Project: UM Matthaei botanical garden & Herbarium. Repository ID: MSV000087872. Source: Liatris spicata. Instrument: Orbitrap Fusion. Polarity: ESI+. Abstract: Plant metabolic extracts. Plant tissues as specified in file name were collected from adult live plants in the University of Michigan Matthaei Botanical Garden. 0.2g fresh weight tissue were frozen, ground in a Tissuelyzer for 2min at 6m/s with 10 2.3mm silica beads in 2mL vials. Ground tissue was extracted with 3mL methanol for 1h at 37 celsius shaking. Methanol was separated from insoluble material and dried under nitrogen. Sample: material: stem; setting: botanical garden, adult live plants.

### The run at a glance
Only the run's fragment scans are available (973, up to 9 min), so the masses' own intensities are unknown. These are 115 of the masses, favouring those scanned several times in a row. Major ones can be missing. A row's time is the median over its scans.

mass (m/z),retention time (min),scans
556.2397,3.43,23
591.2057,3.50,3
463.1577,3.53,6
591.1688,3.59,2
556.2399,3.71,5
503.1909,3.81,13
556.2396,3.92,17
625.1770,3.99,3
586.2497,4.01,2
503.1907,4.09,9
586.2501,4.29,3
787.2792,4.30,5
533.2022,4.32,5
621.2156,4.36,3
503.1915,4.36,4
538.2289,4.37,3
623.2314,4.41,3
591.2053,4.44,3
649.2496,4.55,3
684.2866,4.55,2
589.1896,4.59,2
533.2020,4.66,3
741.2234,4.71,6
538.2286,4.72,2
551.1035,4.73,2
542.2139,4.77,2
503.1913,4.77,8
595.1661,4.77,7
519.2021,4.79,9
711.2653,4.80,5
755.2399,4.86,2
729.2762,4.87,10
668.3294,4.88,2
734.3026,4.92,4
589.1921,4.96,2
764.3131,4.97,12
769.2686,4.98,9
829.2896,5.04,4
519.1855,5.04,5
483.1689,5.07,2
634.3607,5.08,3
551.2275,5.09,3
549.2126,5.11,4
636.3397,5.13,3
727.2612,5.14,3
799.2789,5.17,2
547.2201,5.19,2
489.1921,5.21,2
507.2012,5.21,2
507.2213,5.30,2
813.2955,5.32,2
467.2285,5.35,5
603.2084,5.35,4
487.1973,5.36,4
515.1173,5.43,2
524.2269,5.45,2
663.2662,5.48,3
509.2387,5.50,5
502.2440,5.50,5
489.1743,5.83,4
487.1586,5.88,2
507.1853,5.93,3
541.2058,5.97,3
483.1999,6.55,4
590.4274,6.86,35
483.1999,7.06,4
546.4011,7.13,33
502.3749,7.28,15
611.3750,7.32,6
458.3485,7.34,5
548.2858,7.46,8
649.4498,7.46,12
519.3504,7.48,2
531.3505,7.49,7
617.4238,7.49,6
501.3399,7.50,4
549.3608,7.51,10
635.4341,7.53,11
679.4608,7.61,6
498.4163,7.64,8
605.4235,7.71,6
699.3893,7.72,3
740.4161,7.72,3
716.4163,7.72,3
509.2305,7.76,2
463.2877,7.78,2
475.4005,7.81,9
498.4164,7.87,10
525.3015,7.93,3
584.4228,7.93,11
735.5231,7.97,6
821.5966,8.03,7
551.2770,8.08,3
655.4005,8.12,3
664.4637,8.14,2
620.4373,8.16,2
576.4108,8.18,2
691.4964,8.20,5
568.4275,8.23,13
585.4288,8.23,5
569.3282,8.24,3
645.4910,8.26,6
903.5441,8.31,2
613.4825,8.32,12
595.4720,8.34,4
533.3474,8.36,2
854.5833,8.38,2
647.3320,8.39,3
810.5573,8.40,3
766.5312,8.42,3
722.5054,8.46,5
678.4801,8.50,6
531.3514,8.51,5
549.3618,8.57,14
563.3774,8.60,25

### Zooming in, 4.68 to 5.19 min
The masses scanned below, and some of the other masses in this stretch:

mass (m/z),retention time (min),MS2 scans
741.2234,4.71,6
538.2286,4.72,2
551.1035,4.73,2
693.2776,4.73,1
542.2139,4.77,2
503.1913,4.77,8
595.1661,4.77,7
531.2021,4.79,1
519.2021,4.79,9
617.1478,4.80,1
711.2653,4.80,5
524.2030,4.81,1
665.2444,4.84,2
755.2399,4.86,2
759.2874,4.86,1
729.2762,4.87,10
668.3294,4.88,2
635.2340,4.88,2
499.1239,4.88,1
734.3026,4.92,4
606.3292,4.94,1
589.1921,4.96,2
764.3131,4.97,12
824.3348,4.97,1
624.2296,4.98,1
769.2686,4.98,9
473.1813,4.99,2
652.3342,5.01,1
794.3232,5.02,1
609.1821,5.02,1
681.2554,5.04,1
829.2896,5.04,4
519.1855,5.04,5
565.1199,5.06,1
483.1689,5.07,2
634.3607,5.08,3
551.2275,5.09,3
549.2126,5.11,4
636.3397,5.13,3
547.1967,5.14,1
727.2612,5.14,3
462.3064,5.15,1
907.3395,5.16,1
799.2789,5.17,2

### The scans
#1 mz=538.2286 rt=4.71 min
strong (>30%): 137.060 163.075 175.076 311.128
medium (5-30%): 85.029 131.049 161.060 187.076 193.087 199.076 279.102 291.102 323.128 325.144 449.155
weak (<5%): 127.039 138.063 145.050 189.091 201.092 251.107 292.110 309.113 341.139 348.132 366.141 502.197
Tentatively COc1cc(C2Oc3c(OC)cc(C=CCO)cc3C2COC2OC(CO)C(O)C(O)C2O)ccc1O or a related isomer (C26H32O11, [M+NH4]+). Confidence 0.52.
Peak assignments: 341.139 C20H21O5+ | 325.144 C20H21O4+ | 311.128 C19H19O4+ | 291.102 C19H15O3+ | 279.102 C18H15O3+ | 199.076 C13H11O2+ | 193.087 C11H13O3+ | 187.076 C12H11O2+ | 175.076 C11H11O2+ | 163.075 C10H11O2+ | 161.060 C10H9O2+ | 137.060 C8H9O2+ | 131.049 C9H7O+ | 85.029 C4H5O2+

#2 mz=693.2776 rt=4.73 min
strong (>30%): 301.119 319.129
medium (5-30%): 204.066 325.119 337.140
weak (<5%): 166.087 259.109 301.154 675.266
C35H41N4O11+; most likely C35H40N4O11 as [M+H]+. No structure assigned. Confidence 0.74. Likely class: Tetrapyrroles and derivatives.
Ranked candidates for C35H40N4O11 [M+H]+: COC(=O)C1C(=O)c2c([nH]c(Cc3[nH]c(C=O)c(C)c3CCO)c2C)C1c1[nH]c(C=C2NC(=O)C(C(O)CO)=C2CO)c(C)c1CCC(=O)O (in silico): 0.11 | not listed: 0.89
Peak assignments: 675.266 C35H39N4O10+ (loss of H2O) | 337.140 C16H21N2O6+ | 325.119 C18H17N2O4+ | 319.129 C16H19N2O5+ | 301.119 C16H17N2O4+ | 259.109 C14H15N2O3+ | 204.066 C11H10NO3+

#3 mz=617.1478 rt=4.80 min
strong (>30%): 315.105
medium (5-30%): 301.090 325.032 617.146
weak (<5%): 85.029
[M+Na]+ of C27H30O15; probably quercetin-O-deoxyhexosyl-deoxyhexoside, CC1OC(OC2C(Oc3c(-c4ccc(O)c(O)c4)oc4cc(O)cc(O)c4c3=O)OC(C)C(O)C2O)C(O)C(O)C1O or a near isomer. Confidence 0.84. Likely class: Flavonoids.
Peak assignments: 617.146 C27H30NaO15+ precursor | 325.032 C15H10NaO7+ | 315.105 C12H20NaO8+ | 301.090 C11H18NaO8+

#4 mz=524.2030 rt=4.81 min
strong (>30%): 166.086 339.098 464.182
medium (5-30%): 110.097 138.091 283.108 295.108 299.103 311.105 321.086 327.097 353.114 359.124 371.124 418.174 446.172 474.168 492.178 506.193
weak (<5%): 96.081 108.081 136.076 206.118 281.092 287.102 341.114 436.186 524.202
C27H30N3O8+; most likely C27H29N3O8 as [M+H]+. No structure assigned. Confidence 0.83.
Peak assignments: 524.202 C27H30N3O8+ precursor | 506.193 C27H28N3O7+ (loss of H2O) | 492.178 C26H26N3O7+ (loss of CH4O) | 474.168 C26H24N3O6+ | 464.182 C25H26N3O6+ (loss of C2H4O2) | 446.172 C25H24N3O5+ (loss of C2H6O3) | 436.186 C24H26N3O5+ (loss of C3H4O3) | 371.124 C19H19N2O6+ | 359.124 C18H19N2O6+ | 353.114 C19H17N2O5+ | 341.114 C18H17N2O5+ | 339.098 C18H15N2O5+ | 327.097 C17H15N2O5+ | 299.103 C16H15N2O4+ | 295.108 C17H15N2O3+ | 283.108 C16H15N2O3+ | 166.086 C9H12NO2+ | 138.091 C8H12NO+ | 110.097 C7H12N+

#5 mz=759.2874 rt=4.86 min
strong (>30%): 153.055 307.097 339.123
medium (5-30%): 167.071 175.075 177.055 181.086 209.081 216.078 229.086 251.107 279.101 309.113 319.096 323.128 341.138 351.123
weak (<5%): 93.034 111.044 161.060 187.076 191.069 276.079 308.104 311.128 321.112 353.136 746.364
Tentative composition C38H47O16+. Confidence 0.81.
Peak assignments: 351.123 C21H19O5+ | 341.138 C20H21O5+ | 339.123 C20H19O5+ | 323.128 C20H19O4+ | 309.113 C19H17O4+ | 307.097 C19H15O4+ | 279.101 C18H15O3+ | 251.107 C17H15O2+ | 229.086 C14H13O3+ | 209.081 C11H13O4+ | 181.086 C10H13O3+ | 177.055 C10H9O3+ | 175.075 C11H11O2+ | 167.071 C9H11O3+ | 161.060 C10H9O2+ | 153.055 C8H9O3+ | 111.044 C6H7O2+

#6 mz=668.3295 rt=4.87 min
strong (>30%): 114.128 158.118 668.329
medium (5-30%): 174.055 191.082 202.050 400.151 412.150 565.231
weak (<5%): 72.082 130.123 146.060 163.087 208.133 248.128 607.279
By mass alone: 158.118 C8H16NO2+, 114.128 C7H16N+.

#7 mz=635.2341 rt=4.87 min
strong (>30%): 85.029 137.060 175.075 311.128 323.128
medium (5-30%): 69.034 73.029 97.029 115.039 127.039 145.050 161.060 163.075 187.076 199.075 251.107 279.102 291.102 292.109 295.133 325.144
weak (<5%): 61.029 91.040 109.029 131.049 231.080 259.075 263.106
Tentatively COc1cc(C2Oc3c(OC)cc(C=CCO)cc3C2CO)ccc1OC1OC(CO)C(O)C(O)C1OC1OCC(O)(CO)C1O or a related isomer (C31H40O15, [M+H-H2O]+). Confidence 0.52.
Ranked candidates for C31H40O15 [M+H-H2O]+: COc1cc(C2Oc3c(OC)cc(C=CCO)cc3C2CO)ccc1OC1OC(CO)C(O)C(O)C1OC1OCC(O)(CO)C1O: 0.49 | COc1cc(C2Oc3c(OC)cc(C=CCOC4OC(CO)C(O)C(O)C4OC4OCC(O)(CO)C4O)cc3C2CO)ccc1O: 0.17 | COc1cc(C2Oc3c(OC)cc(C=CCOC4OC(COC5OCC(O)(CO)C5O)C(O)C(O)C4O)cc3C2CO)ccc1O: 0.04 | not listed: 0.30
Peak assignments: 325.144 C20H21O4+ | 323.128 C20H19O4+ | 311.128 C19H19O4+ | 295.133 C19H19O3+ | 291.102 C19H15O3+ | 279.102 C18H15O3+ | 263.106 C18H15O2+ | 251.107 C17H15O2+ | 199.075 C13H11O2+ | 187.076 C12H11O2+ | 175.075 C11H11O2+ | 163.075 C10H11O2+ | 161.060 C10H9O2+ | 145.050 C6H9O4+ | 137.060 C8H9O2+ | 127.039 C6H7O3+ | 115.039 C5H7O3+ | 109.029 C6H5O2+ | 97.029 C5H5O2+ | 85.029 C4H5O2+ | 73.029 C3H5O2+ | 69.034 C4H5O+

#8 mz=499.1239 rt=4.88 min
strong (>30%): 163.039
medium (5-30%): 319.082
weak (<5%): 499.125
Tentative composition C25H23O11+. Confidence 0.78.
Ranked candidates: Cynarin, O=C(C=Cc1ccc(O)c(O)c1)OC1CC(OC(=O)C=Cc2ccc(O)c(O)c2)(C(=O)O)CC(O)C1O as [M+H-H2O]+: 0.12 | Isochlorogenic acid A, O=C(C=Cc1ccc(O)c(O)c1)OC1CC(O)(C(=O)O)CC(OC(=O)C=Cc2ccc(O)c(O)c2)C1O as [M+H-H2O]+: 0.08 | 3,4-Dicaffeoyl-1,5-quinolactone, O=C(C=Cc1ccc(O)c(O)c1)OC1CC2(O)CC(OC2=O)C1OC(=O)C=Cc1ccc(O)c(O)c1 as [M+H]+: 0.07 | O=C(C=Cc1ccc(O)c(O)c1)OC1CC2(O)CC(OC(=O)C=Cc3ccc(O)c(O)c3)C1OC2=O as [M+H]+: 0.06 | 3,4-di-O-caffeoylquinic acid, O=C(C=Cc1ccc(O)c(O)c1)OC1CC(O)(C(=O)O)CC(O)C1OC(=O)C=Cc1ccc(O)c(O)c1 as [M+H-H2O]+: 0.05 | not listed: 0.62
Peak assignments: 499.125 C25H23O11+ precursor | 319.082 C16H15O7+ | 163.039 C9H7O3+

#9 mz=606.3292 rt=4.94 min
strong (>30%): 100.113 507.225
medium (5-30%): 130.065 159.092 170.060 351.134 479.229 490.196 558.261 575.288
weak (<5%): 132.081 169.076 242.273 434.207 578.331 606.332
Mass differences fit CH5N to 575.288. By mass alone: 159.092 C10H11N2+, 130.065 C9H8N+, 100.113 C6H14N+. Ranked ion formulas (unconfirmed): C33H44N5O6+, score 0.08.

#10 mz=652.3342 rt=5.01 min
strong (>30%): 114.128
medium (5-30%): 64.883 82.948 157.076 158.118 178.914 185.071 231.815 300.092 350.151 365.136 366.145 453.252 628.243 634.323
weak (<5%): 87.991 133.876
Tentative composition C34H46N5O8+. This ion alone may not settle the call. Confidence 0.55.
Peak assignments: 634.323 C34H44N5O7+ (loss of H2O) | 366.145 C20H20N3O4+ | 365.136 C17H21N2O7+ | 350.151 C20H20N3O3+ | 185.071 C11H9N2O+ | 158.118 C8H16NO2+ | 157.076 C10H9N2+ | 114.128 C7H16N+

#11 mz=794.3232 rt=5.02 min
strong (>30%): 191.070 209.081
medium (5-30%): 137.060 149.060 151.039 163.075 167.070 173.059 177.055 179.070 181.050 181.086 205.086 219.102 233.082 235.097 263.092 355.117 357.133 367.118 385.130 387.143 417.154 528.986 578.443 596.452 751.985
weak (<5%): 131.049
Tentatively COc1cc(C(O)C(CO)Oc2c(OC)cc(C3OC(c4cc(OC)c(O)c(OC)c4)C4COCC34)cc2OC)ccc1OC1OC(CO)C(O)C(O)C1O or a related isomer (C38H48O17, [M+NH4]+). Confidence 0.52.
Peak assignments: 417.154 C22H25O8+ | 385.130 C21H21O7+ | 367.118 C21H19O6+ | 357.133 C20H21O6+ | 355.117 C20H19O6+ | 263.092 C14H15O5+ | 235.097 C13H15O4+ | 233.082 C13H13O4+ | 219.102 C13H15O3+ | 209.081 C11H13O4+ | 205.086 C12H13O3+ | 191.070 C11H11O3+ | 181.086 C10H13O3+ | 181.050 C9H9O4+ | 179.070 C10H11O3+ | 177.055 C10H9O3+ | 173.059 C11H9O2+ | 167.070 C9H11O3+ | 163.075 C10H11O2+ | 151.039 C8H7O3+ | 149.060 C9H9O2+ | 137.060 C8H9O2+ | 131.049 C9H7O+

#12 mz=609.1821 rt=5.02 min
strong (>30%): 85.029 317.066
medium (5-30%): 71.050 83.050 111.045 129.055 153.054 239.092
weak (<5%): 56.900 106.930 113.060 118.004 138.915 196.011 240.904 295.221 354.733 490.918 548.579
Tentatively Calendoflaside, COc1cc(-c2oc3cc(O)cc(O)c3c(=O)c2OC2OC(C)C(O)C(O)C2OC2OC(C)C(O)C(O)C2O)ccc1O or a related isomer (C28H32O15, [M+H]+). Confidence 0.52.
Peak assignments: 317.066 C16H13O7+ | 239.092 C12H15O5+ | 153.054 C8H9O3+ | 129.055 C6H9O3+ | 111.045 C6H7O2+ | 85.029 C4H5O2+ | 83.050 C5H7O+ | 71.050 C4H7O+

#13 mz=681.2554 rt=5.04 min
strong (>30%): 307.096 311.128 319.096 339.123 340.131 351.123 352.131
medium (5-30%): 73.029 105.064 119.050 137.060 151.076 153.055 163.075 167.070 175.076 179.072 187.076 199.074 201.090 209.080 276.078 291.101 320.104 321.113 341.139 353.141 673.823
Tentative composition C36H41O13+. A better scan would help confirm this. Confidence 0.89.
Peak assignments: 352.131 C21H20O5+• | 351.123 C21H19O5+ | 341.139 C20H21O5+ | 340.131 C20H20O5+• | 339.123 C20H19O5+ | 321.113 C20H17O4+ | 320.104 C20H16O4+• | 311.128 C19H19O4+ | 307.096 C19H15O4+ | 291.101 C19H15O3+ | 209.080 C11H13O4+ | 187.076 C12H11O2+ | 175.076 C11H11O2+ | 167.070 C9H11O3+ | 163.075 C10H11O2+ | 153.055 C8H9O3+ | 151.076 C9H11O2+ | 137.060 C8H9O2+ | 119.050 C8H7O+ | 73.029 C3H5O2+

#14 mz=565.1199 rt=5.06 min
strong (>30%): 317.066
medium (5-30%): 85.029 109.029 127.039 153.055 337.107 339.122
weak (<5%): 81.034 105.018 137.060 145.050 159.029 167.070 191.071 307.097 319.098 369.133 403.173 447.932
[M+H]+ of C25H24O15; probably Isorhamnetin 3-(6''-malonylglucoside), COc1cc(-c2oc3cc(O)cc(O)c3c(=O)c2OC2OC(COC(=O)CC(=O)O)C(O)C(O)C2O)ccc1O or a near isomer. Confidence 0.88.
Ranked candidates for C25H24O15 [M+H]+: Isorhamnetin 3-(6''-malonylglucoside), COc1cc(-c2oc3cc(O)cc(O)c3c(=O)c2OC2OC(COC(=O)CC(=O)O)C(O)C(O)C2O)ccc1O: 0.46 | not listed: 0.54
Peak assignments: 369.133 C21H21O6+ | 339.122 C20H19O5+ | 337.107 C20H17O5+ | 317.066 C16H13O7+ | 167.070 C9H11O3+ | 159.029 C6H7O5+ | 153.055 C8H9O3+ | 127.039 C6H7O3+ | 109.029 C6H5O2+ | 85.029 C4H5O2+

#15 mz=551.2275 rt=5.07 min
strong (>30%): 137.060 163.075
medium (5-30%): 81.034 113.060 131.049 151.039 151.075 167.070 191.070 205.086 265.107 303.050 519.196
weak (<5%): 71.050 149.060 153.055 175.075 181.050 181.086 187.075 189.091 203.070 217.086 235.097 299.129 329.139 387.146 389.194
Tentative composition C31H35O9+. Confidence 0.51.
Peak assignments: 303.050 C15H11O7+ | 265.107 C14H17O5+ | 205.086 C12H13O3+ | 191.070 C11H11O3+ | 181.086 C10H13O3+ | 175.075 C11H11O2+ | 167.070 C9H11O3+ | 163.075 C10H11O2+ | 151.075 C9H11O2+ | 151.039 C8H7O3+ | 137.060 C8H9O2+ | 131.049 C9H7O+ | 113.060 C6H9O2+ | 81.034 C5H5O+

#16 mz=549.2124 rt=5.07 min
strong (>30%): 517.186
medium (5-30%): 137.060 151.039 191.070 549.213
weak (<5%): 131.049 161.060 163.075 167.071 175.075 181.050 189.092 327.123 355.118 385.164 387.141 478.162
Tentative composition C31H33O9+. A better scan would help confirm this. Confidence 0.76.
Peak assignments: 549.213 C31H33O9+ precursor | 517.186 C30H29O8+ (loss of CH4O) | 191.070 C11H11O3+ | 151.039 C8H7O3+ | 137.060 C8H9O2+

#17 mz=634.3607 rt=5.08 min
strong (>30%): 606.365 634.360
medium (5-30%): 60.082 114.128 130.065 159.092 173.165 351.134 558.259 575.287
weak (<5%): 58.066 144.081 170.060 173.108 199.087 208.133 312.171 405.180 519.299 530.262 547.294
Tentative composition C35H48N5O6+. Confidence 0.85.
Peak assignments: 634.360 C35H48N5O6+ precursor | 606.365 C34H48N5O5+ (loss of CO) | 575.287 C32H39N4O6+ (loss of C3H9N) | 351.134 C20H19N2O4+ | 199.087 C12H11N2O+ | 173.165 C9H21N2O+ | 170.060 C11H8NO+ | 159.092 C10H11N2+ | 130.065 C9H8N+ | 114.128 C7H16N+ | 60.082 C3H10N+

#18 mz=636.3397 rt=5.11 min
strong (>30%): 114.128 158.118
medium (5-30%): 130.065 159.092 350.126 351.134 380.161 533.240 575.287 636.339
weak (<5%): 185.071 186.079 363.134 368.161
Tentative composition C34H46N5O7+. Confidence 0.53.
Peak assignments: 636.339 C34H46N5O7+ precursor | 575.287 C32H39N4O6+ (loss of C2H7NO) | 533.240 C29H33N4O6+ | 380.161 C21H22N3O4+ | 368.161 C20H22N3O4+ | 363.134 C21H19N2O4+ | 351.134 C20H19N2O4+ | 350.126 C18H16N5O3+ | 159.092 C10H11N2+ | 158.118 C8H16NO2+ | 130.065 C9H8N+ | 114.128 C7H16N+

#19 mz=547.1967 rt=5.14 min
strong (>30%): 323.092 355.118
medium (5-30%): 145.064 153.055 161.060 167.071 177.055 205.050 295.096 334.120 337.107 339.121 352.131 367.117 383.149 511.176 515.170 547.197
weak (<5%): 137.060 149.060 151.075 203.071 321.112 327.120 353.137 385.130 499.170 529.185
Tentative composition C31H31O9+. Confidence 0.57.
Peak assignments: 547.197 C31H31O9+ precursor | 515.170 C30H27O8+ (loss of CH4O) | 511.176 C31H27O7+ (loss of 2 H2O) | 385.130 C21H21O7+ | 383.149 C22H23O6+ | 355.118 C20H19O6+ | 337.107 C20H17O5+ | 323.092 C19H15O5+ | 321.112 C20H17O4+ | 295.096 C18H15O4+ | 205.050 C11H9O4+ | 177.055 C10H9O3+ | 167.071 C9H11O3+ | 161.060 C10H9O2+ | 153.055 C8H9O3+ | 145.064 C10H9O+

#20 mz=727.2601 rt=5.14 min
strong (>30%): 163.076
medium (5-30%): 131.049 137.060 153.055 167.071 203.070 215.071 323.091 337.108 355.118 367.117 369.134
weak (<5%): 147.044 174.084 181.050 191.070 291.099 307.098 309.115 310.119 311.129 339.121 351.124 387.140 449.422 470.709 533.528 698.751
Composition C37H43O15+; not identified further. A better scan would help confirm this. Confidence 0.94.
Peak assignments: 369.134 C21H21O6+ | 367.117 C21H19O6+ | 355.118 C20H19O6+ | 337.108 C20H17O5+ | 323.091 C19H15O5+ | 215.071 C13H11O3+ | 203.070 C12H11O3+ | 167.071 C9H11O3+ | 163.076 C10H11O2+ | 153.055 C8H9O3+ | 137.060 C8H9O2+ | 131.049 C9H7O+

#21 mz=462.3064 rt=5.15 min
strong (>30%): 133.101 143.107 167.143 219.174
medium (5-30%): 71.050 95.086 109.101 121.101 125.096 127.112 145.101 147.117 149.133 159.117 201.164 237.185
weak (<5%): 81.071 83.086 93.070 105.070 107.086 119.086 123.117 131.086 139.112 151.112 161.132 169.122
C23H44NO8+; most likely C23H40O8 as [M+NH4]+. No structure assigned. Confidence 0.81.
Peak assignments: 237.185 C15H25O2+ | 219.174 C15H23O+ | 201.164 C15H21+ | 169.122 C10H17O2+ | 167.143 C11H19O+ | 159.117 C12H15+ | 151.112 C10H15O+ | 149.133 C11H17+ | 147.117 C11H15+ | 145.101 C11H13+ | 143.107 C8H15O2+ | 133.101 C10H13+ | 127.112 C8H15O+ | 125.096 C8H13O+ | 121.101 C9H13+ | 109.101 C8H13+ | 107.086 C8H11+ | 95.086 C7H11+ | 81.071 C6H9+ | 71.050 C4H7O+

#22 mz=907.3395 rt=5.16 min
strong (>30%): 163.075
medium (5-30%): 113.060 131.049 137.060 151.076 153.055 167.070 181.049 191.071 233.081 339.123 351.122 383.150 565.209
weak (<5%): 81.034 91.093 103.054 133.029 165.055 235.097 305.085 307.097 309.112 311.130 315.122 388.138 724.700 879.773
By mass alone: 153.055 C8H9O3+, 113.060 C6H9O2+.

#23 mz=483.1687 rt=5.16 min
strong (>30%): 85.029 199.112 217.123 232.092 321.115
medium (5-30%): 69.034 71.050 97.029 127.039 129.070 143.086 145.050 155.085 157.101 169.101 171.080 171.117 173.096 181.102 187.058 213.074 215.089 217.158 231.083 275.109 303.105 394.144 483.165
Mass differences fit C6H10O5 to 321.115, C6H12O6 to 303.105. Ranked ion formulas (unconfirmed): C23H31O9S+, score 0.71. Top candidate: [M+H]+ of C23H30O9S. If C23H31O9S+: assigned product ions: 321.115 C17H21O4S+, 303.105 C17H19O3S+, 217.158 C15H21O+, 217.123 C14H17O2+, 215.089 C14H15S+, 213.074 C14H13S+, 199.112 C14H15O+, 187.058 C12H11S+, 181.102 C14H13+, 173.096 C12H13O+, 171.117 C13H15+, 171.080 C12H11O+, 169.101 C13H13+, 157.101 C12H13+, 155.085 C12H11+, 145.050 C6H9O4+, 143.086 C11H11+, 129.070 C10H9+, 127.039 C6H7O3+, 97.029 C5H5O2+, 85.029 C4H5O2+, 71.050 C4H7O+, 69.034 C4H5O+.

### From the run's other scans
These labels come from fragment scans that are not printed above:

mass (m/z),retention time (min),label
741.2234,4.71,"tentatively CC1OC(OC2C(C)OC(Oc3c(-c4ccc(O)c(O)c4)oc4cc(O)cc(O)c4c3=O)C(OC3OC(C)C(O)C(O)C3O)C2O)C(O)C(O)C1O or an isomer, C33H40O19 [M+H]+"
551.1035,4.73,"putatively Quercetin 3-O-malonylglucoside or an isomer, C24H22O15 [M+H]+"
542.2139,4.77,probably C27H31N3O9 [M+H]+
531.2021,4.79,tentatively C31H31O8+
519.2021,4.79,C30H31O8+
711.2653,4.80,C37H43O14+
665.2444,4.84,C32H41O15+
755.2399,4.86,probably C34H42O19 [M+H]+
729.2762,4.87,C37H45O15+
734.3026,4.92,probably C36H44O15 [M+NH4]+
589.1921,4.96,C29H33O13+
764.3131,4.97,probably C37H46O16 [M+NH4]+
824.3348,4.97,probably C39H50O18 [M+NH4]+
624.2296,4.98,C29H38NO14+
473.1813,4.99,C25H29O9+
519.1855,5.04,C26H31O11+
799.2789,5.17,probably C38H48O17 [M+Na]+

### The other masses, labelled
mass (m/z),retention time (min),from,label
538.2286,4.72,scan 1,"tentatively COc1cc(C2Oc3c(OC)cc(C=CCO)cc3C2COC2OC(CO)C(O)C(O)C2O)ccc1O or an isomer, C26H32O11 [M+NH4]+"
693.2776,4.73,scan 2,probably C35H40N4O11 [M+H]+
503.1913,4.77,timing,probably [M+H-H2O]+ of the molecule that gives 538.2286 (C26H32O11)
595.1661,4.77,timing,probably [M+H]+ of the molecule that gives 617.1478 (likely quercetin-O-deoxyhexosyl-deoxyhexoside or an isomer)
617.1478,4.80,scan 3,"likely quercetin-O-deoxyhexosyl-deoxyhexoside or an isomer, C27H30O15 [M+Na]+"
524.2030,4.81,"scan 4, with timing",probably [M+H-H2O]+ of the molecule that gives 542.2139 (C27H31N3O9)
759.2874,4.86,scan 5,tentatively C38H47O16+
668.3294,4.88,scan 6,unlabelled
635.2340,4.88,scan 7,"tentatively COc1cc(C2Oc3c(OC)cc(C=CCO)cc3C2CO)ccc1OC1OC(CO)C(O)C(O)C1OC1OCC(O)(CO)C1O or an isomer, C31H40O15 [M+H-H2O]+"
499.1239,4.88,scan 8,tentatively C25H23O11+
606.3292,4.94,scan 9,unlabelled
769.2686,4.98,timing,probably [M+Na]+ of the molecule that gives 764.3131 (C37H46O16)
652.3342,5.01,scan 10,tentatively C34H46N5O8+
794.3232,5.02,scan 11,"tentatively COc1cc(C(O)C(CO)Oc2c(OC)cc(C3OC(c4cc(OC)c(O)c(OC)c4)C4COCC34)cc2OC)ccc1OC1OC(CO)C(O)C(O)C1O or an isomer, C38H48O17 [M+NH4]+"
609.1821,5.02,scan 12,"tentatively Calendoflaside or an isomer, C28H32O15 [M+H]+"
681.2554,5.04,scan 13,tentatively C36H41O13+
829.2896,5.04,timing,probably [M+Na]+ of the molecule that gives 824.3348 (C39H50O18)
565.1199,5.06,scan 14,"likely Isorhamnetin 3-(6''-malonylglucoside) or an isomer, C25H24O15 [M+H]+"
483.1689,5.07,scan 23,unlabelled
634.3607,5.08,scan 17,tentatively C35H48N5O6+
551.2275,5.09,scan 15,tentatively C31H35O9+
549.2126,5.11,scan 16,tentatively C31H33O9+
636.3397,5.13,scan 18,tentatively C34H46N5O7+
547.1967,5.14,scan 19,tentatively C31H31O9+
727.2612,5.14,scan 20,probably C37H43O15+
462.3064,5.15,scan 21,probably C23H40O8 [M+NH4]+
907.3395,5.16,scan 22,unlabelled

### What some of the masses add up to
- At 4.72 min, 2 masses probably come from one molecule, tentatively COc1cc(C2Oc3c(OC)cc(C=CCO)cc3C2COC2OC(CO)C(O)C(O)C2O)ccc1O or an isomer (C26H32O11): 538.2286 [M+NH4]+ and 503.1913 [M+H-H2O]+.
- At 4.77 min, 2 masses probably come from one molecule, C27H31N3O9: 542.2139 [M+H]+ and 524.2030 [M+H-H2O]+.
- At 4.80 min, 2 masses probably come from one molecule, likely quercetin-O-deoxyhexosyl-deoxyhexoside or an isomer (C27H30O15): 617.1478 [M+Na]+ and 595.1661 [M+H]+.
- At 4.97 min, 2 masses probably come from one molecule, C37H46O16: 764.3131 [M+NH4]+ and 769.2686 [M+Na]+.
- At 4.97 min, 2 masses probably come from one molecule, C39H50O18: 824.3348 [M+NH4]+ and 829.2896 [M+Na]+.